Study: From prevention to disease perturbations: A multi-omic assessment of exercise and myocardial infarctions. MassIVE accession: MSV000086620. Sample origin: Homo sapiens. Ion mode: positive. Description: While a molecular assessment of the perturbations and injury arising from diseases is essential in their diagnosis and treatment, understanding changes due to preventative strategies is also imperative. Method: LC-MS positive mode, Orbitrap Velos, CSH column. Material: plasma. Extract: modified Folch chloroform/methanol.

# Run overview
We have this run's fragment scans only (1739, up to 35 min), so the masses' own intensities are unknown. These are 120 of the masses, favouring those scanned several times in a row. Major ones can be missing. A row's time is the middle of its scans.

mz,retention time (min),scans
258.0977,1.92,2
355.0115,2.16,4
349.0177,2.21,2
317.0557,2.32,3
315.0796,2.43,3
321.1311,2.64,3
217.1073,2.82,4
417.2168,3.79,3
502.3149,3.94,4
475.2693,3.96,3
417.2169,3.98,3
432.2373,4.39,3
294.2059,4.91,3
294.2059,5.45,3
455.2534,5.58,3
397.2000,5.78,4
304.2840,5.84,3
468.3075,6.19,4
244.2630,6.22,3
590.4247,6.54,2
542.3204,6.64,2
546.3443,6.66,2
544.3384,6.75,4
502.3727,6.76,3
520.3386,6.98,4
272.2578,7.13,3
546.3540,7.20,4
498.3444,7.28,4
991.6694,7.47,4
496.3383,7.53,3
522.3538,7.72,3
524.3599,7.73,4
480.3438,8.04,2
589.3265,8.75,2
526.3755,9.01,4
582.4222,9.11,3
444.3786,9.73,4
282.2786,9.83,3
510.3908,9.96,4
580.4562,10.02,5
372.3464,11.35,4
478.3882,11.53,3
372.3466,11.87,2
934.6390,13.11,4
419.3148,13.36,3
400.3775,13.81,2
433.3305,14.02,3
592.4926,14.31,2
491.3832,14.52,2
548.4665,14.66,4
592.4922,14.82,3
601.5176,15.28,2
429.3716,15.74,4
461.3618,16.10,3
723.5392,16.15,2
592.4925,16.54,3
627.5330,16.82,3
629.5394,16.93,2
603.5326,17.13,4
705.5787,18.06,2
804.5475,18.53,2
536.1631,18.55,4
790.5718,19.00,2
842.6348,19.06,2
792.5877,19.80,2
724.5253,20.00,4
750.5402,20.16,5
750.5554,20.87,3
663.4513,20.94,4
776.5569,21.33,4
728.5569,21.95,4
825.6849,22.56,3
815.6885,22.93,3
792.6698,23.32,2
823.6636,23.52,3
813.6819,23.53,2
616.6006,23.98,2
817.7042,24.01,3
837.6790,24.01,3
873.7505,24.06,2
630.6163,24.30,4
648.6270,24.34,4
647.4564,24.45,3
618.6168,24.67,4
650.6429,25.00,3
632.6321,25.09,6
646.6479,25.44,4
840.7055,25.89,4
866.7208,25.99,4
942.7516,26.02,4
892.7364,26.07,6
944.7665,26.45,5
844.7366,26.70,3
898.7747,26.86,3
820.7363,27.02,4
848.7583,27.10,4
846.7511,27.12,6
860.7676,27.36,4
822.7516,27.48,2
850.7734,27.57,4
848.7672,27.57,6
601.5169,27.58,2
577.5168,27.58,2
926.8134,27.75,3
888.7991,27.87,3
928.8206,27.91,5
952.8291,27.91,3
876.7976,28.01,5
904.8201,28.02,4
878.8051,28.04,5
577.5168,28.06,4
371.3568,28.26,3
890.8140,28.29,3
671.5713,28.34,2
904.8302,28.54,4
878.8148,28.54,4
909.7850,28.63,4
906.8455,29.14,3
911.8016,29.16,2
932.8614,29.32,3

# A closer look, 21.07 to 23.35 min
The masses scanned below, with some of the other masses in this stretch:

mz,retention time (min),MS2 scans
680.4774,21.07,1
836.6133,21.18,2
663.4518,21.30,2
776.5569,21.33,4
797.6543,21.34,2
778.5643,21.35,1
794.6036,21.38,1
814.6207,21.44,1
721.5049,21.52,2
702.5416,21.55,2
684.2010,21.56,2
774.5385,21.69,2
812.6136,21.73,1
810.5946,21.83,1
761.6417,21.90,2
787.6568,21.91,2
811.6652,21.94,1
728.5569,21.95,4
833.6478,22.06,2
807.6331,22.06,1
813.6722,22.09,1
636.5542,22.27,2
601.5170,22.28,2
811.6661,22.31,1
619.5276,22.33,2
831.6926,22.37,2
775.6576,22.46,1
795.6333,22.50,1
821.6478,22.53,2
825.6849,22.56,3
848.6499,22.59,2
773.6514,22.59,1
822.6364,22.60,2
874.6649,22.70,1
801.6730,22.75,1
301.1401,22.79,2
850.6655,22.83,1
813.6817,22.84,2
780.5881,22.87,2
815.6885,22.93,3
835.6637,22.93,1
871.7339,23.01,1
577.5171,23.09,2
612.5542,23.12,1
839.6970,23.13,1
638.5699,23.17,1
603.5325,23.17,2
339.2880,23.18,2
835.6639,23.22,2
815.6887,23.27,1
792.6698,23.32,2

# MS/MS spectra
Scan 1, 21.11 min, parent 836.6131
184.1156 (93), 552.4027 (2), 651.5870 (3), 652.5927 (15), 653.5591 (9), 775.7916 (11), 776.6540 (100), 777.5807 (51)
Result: Best ion formula, uncertain: C48H87NO8P+. Much of the strong signal is not assigned to this ion.

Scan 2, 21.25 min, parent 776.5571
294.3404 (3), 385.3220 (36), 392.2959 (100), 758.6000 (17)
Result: Best ion formula, uncertain: C45H79NO7P+.
Fragment ions: 392.2959 C27H38NO+

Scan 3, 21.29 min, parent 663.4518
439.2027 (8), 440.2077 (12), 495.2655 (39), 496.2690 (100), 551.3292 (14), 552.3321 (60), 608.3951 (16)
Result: Likely Tris(2,4-di-tert-butylphenyl)phosphate, CC(C)(C)c1ccc(OP(=O)(Oc2ccc(C(C)(C)C)cc2C(C)(C)C)Oc2ccc(C(C)(C)C)cc2C(C)(C)C)c(C(C)(C)C)c1 (C42H63O4P, [M+H]+).

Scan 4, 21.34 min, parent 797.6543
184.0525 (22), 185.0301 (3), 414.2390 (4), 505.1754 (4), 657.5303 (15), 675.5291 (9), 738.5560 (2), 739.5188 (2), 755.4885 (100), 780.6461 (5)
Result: The ion is C46H90N2O6P+. This scan alone may not settle the call. Much of the strong signal is not assigned to this ion.

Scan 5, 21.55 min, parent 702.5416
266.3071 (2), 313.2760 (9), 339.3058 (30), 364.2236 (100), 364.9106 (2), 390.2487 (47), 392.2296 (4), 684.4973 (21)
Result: Ion C39H77NO7P+, likely [M+H]+ of C39H76NO7P; structure open. This scan alone may not settle the call.
Fragment ions: 364.2236 C17H35NO5P+

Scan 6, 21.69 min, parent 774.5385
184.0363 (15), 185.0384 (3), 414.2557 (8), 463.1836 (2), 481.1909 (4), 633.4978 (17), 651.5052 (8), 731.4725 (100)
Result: Best ion formula, uncertain: C43H78NNaO7P+. This scan alone may not settle the call. Much of the strong signal is not assigned to this ion.

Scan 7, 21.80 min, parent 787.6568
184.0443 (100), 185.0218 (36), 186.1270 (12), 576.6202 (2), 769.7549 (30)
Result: Tentatively the lipid SM 40:2;O2 (C45H89N2O6P, [M+H]+). What was isolated is the M+2 isotope of that ion.

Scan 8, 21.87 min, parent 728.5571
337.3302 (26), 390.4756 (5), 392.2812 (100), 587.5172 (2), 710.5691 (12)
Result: Best ion formula, uncertain: C41H79NO7P+. This scan alone may not settle the call.

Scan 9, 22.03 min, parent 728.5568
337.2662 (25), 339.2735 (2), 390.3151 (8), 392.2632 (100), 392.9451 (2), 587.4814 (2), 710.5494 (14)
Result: Best ion formula, uncertain: C41H79NO7P+. This scan alone may not settle the call.

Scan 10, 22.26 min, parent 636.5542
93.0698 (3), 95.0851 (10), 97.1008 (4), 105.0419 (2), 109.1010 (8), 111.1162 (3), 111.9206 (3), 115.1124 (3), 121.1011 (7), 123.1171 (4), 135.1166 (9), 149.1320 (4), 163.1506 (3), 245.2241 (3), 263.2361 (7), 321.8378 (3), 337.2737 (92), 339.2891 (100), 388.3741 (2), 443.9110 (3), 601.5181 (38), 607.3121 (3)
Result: DG 18:1_18:2, C39H70O5, [M+NH4]+; diacylglycerol by its class-specific fragments.
Fragment ions: 95.0851 C7H11+; 97.1008 C7H13+; 109.1010 C8H13+; 121.1011 C9H13+; 135.1166 C10H15+; 263.2361 C18H31O+; 337.2737 C21H37O3+; 339.2891 C21H39O3+; 601.5181 C39H69O4+ (loss of H2O + NH3)

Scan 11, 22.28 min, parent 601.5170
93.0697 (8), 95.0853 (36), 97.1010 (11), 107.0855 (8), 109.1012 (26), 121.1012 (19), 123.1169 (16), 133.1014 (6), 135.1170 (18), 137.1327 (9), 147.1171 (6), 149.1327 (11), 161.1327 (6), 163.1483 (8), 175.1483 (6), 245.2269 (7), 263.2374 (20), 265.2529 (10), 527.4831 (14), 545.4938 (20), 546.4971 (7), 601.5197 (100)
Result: Elutes with scan 10, and the two masses fit one molecule, C39H70O5, as [M+NH4]+ there and [M+H-H2O]+ here. That would make the ion C39H69O4+.
Fragment ions: 93.0697 C7H9+; 95.0853 C7H11+; 97.1010 C7H13+; 107.0855 C8H11+; 109.1012 C8H13+; 121.1012 C9H13+; 123.1169 C9H15+; 133.1014 C10H13+; 135.1170 C10H15+; 137.1327 C10H17+; 147.1171 C11H15+; 149.1327 C11H17+; 161.1327 C12H17+; 163.1483 C12H19+; 175.1483 C13H19+; 245.2269 C18H29+; 263.2374 C18H31O+; 265.2529 C18H33O+; 527.4831 C36H63O2+ (loss of C3H6O2); 545.4938 C36H65O3+ (loss of C3H4O); 601.5197 C39H69O4+ precursor

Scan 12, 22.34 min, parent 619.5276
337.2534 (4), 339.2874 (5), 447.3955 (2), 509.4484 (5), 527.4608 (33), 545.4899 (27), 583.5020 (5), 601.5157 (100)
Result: Elutes with scan 10, and the two masses fit one molecule, C39H70O5, as [M+NH4]+ there and [M+H]+ here. So this ion is probably C39H71O5+.

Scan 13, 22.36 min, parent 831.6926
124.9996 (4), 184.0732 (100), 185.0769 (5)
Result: Ion C47H96N2O7P+, likely [M+H]+ of C47H95N2O7P; structure open.
Fragment ions: 124.9996 C2H6O4P+; 184.0732 C5H15NO4P+

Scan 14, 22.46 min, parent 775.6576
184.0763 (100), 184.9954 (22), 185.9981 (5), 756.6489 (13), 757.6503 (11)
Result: Probably SM 39:1;O2, C44H89N2O6P, as [M+H]+. What was isolated is the M+2 isotope of that ion.

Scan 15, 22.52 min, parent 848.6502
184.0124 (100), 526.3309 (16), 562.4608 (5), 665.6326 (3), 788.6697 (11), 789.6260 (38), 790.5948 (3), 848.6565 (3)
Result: Ion C50H91NO7P+, likely [M+H]+ of C50H90NO7P; structure open. This scan alone may not settle the call.
Fragment ions: 562.4608 C31H65NO5P+; 848.6565 C50H91NO7P+ precursor

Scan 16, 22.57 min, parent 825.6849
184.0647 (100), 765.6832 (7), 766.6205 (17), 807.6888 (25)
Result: Probably SM 43:3;O2, C48H93N2O6P, as [M+H]+. This scan alone may not settle the call.
Fragment ions: 766.6205 C46H87O6P+•

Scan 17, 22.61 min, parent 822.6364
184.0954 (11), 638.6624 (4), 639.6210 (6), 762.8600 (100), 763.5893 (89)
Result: Best ion formula, uncertain: C48H89NO7P+. This scan alone may not settle the call. Much of the strong signal is not assigned to this ion.

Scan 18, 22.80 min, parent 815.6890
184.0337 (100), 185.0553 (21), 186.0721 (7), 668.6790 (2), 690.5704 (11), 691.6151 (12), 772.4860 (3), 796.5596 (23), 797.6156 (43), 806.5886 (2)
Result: Best ion formula, uncertain: C47H94N2O6P+. What was isolated is the M+2 isotope of that ion.

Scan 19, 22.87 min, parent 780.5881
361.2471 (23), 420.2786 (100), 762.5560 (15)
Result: Best ion formula, uncertain: C45H83NO7P+. This scan alone may not settle the call.
Fragment ions: 420.2786 C25H41O3P+•; 762.5560 C45H79O7P+•

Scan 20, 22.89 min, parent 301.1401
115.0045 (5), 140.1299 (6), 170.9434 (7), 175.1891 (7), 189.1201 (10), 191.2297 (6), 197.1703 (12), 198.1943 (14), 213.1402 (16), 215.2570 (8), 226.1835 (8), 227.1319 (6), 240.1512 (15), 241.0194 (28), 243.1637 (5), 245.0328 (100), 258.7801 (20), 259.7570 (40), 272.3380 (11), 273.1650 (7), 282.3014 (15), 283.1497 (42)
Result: Best ion formula, uncertain: C16H22NaO4+. This scan alone may not settle the call.

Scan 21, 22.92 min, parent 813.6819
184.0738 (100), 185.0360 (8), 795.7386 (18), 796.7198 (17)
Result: Probably SM 42:2;O2, C47H93N2O6P, as [M+H]+.
Fragment ions: 184.0738 C5H15NO4P+; 185.0360 C8H10O3P+

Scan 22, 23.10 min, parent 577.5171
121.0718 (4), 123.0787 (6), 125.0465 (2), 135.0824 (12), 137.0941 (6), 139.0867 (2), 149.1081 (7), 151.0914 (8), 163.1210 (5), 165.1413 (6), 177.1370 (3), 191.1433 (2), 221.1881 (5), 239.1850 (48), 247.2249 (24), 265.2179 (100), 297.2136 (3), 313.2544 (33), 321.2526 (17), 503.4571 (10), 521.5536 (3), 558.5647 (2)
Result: The ion is C37H69O4+. This scan alone may not settle the call.

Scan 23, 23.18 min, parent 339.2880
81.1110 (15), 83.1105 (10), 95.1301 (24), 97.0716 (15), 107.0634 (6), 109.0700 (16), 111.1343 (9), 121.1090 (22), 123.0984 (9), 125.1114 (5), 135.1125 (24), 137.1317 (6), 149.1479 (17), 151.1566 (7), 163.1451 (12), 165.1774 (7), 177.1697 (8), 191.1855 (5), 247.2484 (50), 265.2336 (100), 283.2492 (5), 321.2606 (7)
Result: The ion is C21H39O3+. This scan alone may not settle the call. Much of the strong signal is not assigned to this ion.

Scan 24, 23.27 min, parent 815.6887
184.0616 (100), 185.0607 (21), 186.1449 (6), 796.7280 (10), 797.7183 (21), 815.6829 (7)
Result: Probably SM 42:2;O2, C47H93N2O6P, as [M+H]+. What was isolated is the M+2 isotope of that ion.

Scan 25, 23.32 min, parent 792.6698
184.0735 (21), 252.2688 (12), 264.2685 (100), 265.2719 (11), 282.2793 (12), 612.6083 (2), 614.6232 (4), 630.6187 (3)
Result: Tentatively the lipid HexCer 42:2;O2 (C48H91NO8, [M+H-H2O]+).
Fragment ions: 252.2688 C17H34N+; 264.2685 C18H34N+; 282.2793 C18H36NO+; 614.6232 C42H80NO+

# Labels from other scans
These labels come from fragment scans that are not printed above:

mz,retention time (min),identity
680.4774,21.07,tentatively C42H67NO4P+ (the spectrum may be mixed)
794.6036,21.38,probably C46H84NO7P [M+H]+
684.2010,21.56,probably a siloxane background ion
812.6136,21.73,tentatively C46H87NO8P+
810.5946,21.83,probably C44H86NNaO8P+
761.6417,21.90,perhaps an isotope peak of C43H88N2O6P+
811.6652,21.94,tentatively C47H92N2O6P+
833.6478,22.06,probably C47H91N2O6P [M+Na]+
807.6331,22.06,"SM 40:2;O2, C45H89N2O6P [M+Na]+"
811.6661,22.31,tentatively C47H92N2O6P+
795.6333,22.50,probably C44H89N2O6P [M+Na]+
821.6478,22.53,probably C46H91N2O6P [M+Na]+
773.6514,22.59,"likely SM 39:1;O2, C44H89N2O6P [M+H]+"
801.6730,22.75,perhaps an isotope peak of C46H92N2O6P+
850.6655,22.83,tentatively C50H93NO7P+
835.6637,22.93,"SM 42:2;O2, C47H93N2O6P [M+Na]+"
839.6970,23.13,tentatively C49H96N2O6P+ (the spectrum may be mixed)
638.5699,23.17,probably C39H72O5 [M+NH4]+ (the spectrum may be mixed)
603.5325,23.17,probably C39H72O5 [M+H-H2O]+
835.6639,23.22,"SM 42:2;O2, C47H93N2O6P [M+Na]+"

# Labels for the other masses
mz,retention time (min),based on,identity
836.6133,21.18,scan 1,tentatively C48H87NO8P+ (the spectrum may be mixed)
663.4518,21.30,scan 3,"likely Tris(2,4-di-tert-butylphenyl)phosphate, C42H63O4P [M+H]+, usually a lab contaminant"
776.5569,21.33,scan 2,tentatively C45H79NO7P+
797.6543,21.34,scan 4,probably C46H90N2O6P+ (the spectrum may be mixed)
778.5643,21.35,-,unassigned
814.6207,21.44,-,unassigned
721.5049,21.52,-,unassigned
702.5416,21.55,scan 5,probably C39H76NO7P [M+H]+
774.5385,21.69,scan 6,tentatively C43H78NNaO7P+ (the spectrum may be mixed)
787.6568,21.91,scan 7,perhaps an isotope peak of C45H90N2O6P+
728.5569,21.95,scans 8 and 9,tentatively C41H79NO7P+
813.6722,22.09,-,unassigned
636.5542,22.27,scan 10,"DG 18:1_18:2, C39H70O5 [M+NH4]+"
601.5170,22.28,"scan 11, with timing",probably [M+H-H2O]+ of the molecule that gives 636.5542 (DG 18:1_18:2)
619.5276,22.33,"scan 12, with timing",probably [M+H]+ of the molecule that gives 636.5542 (DG 18:1_18:2)
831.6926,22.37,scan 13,probably C47H95N2O7P [M+H]+
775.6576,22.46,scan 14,perhaps an isotope peak of C44H90N2O6P+
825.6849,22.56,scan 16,"likely SM 43:3;O2, C48H93N2O6P [M+H]+"
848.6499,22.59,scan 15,probably C50H90NO7P [M+H]+
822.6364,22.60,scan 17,tentatively C48H89NO7P+ (the spectrum may be mixed)
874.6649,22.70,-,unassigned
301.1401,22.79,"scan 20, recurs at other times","tentatively C16H22NaO4+ (perhaps background, or a peak's tail)"
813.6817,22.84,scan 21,"likely SM 42:2;O2, C47H93N2O6P [M+H]+"
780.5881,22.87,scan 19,tentatively C45H83NO7P+
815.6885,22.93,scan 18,perhaps an isotope peak of C47H94N2O6P+
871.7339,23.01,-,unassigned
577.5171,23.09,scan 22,probably C37H69O4+
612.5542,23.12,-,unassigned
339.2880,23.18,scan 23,probably C21H39O3+ (the spectrum may be mixed)
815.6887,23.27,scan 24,perhaps an isotope peak of C47H94N2O6P+
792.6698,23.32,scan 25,"tentatively HexCer 42:2;O2, C48H91NO8 [M+H-H2O]+"

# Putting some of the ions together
- At 22.27 min, 3 masses probably come from one molecule, DG 18:1_18:2 (C39H70O5): 636.5542 [M+NH4]+, 619.5276 [M+H]+ and 601.5170 [M+H-H2O]+.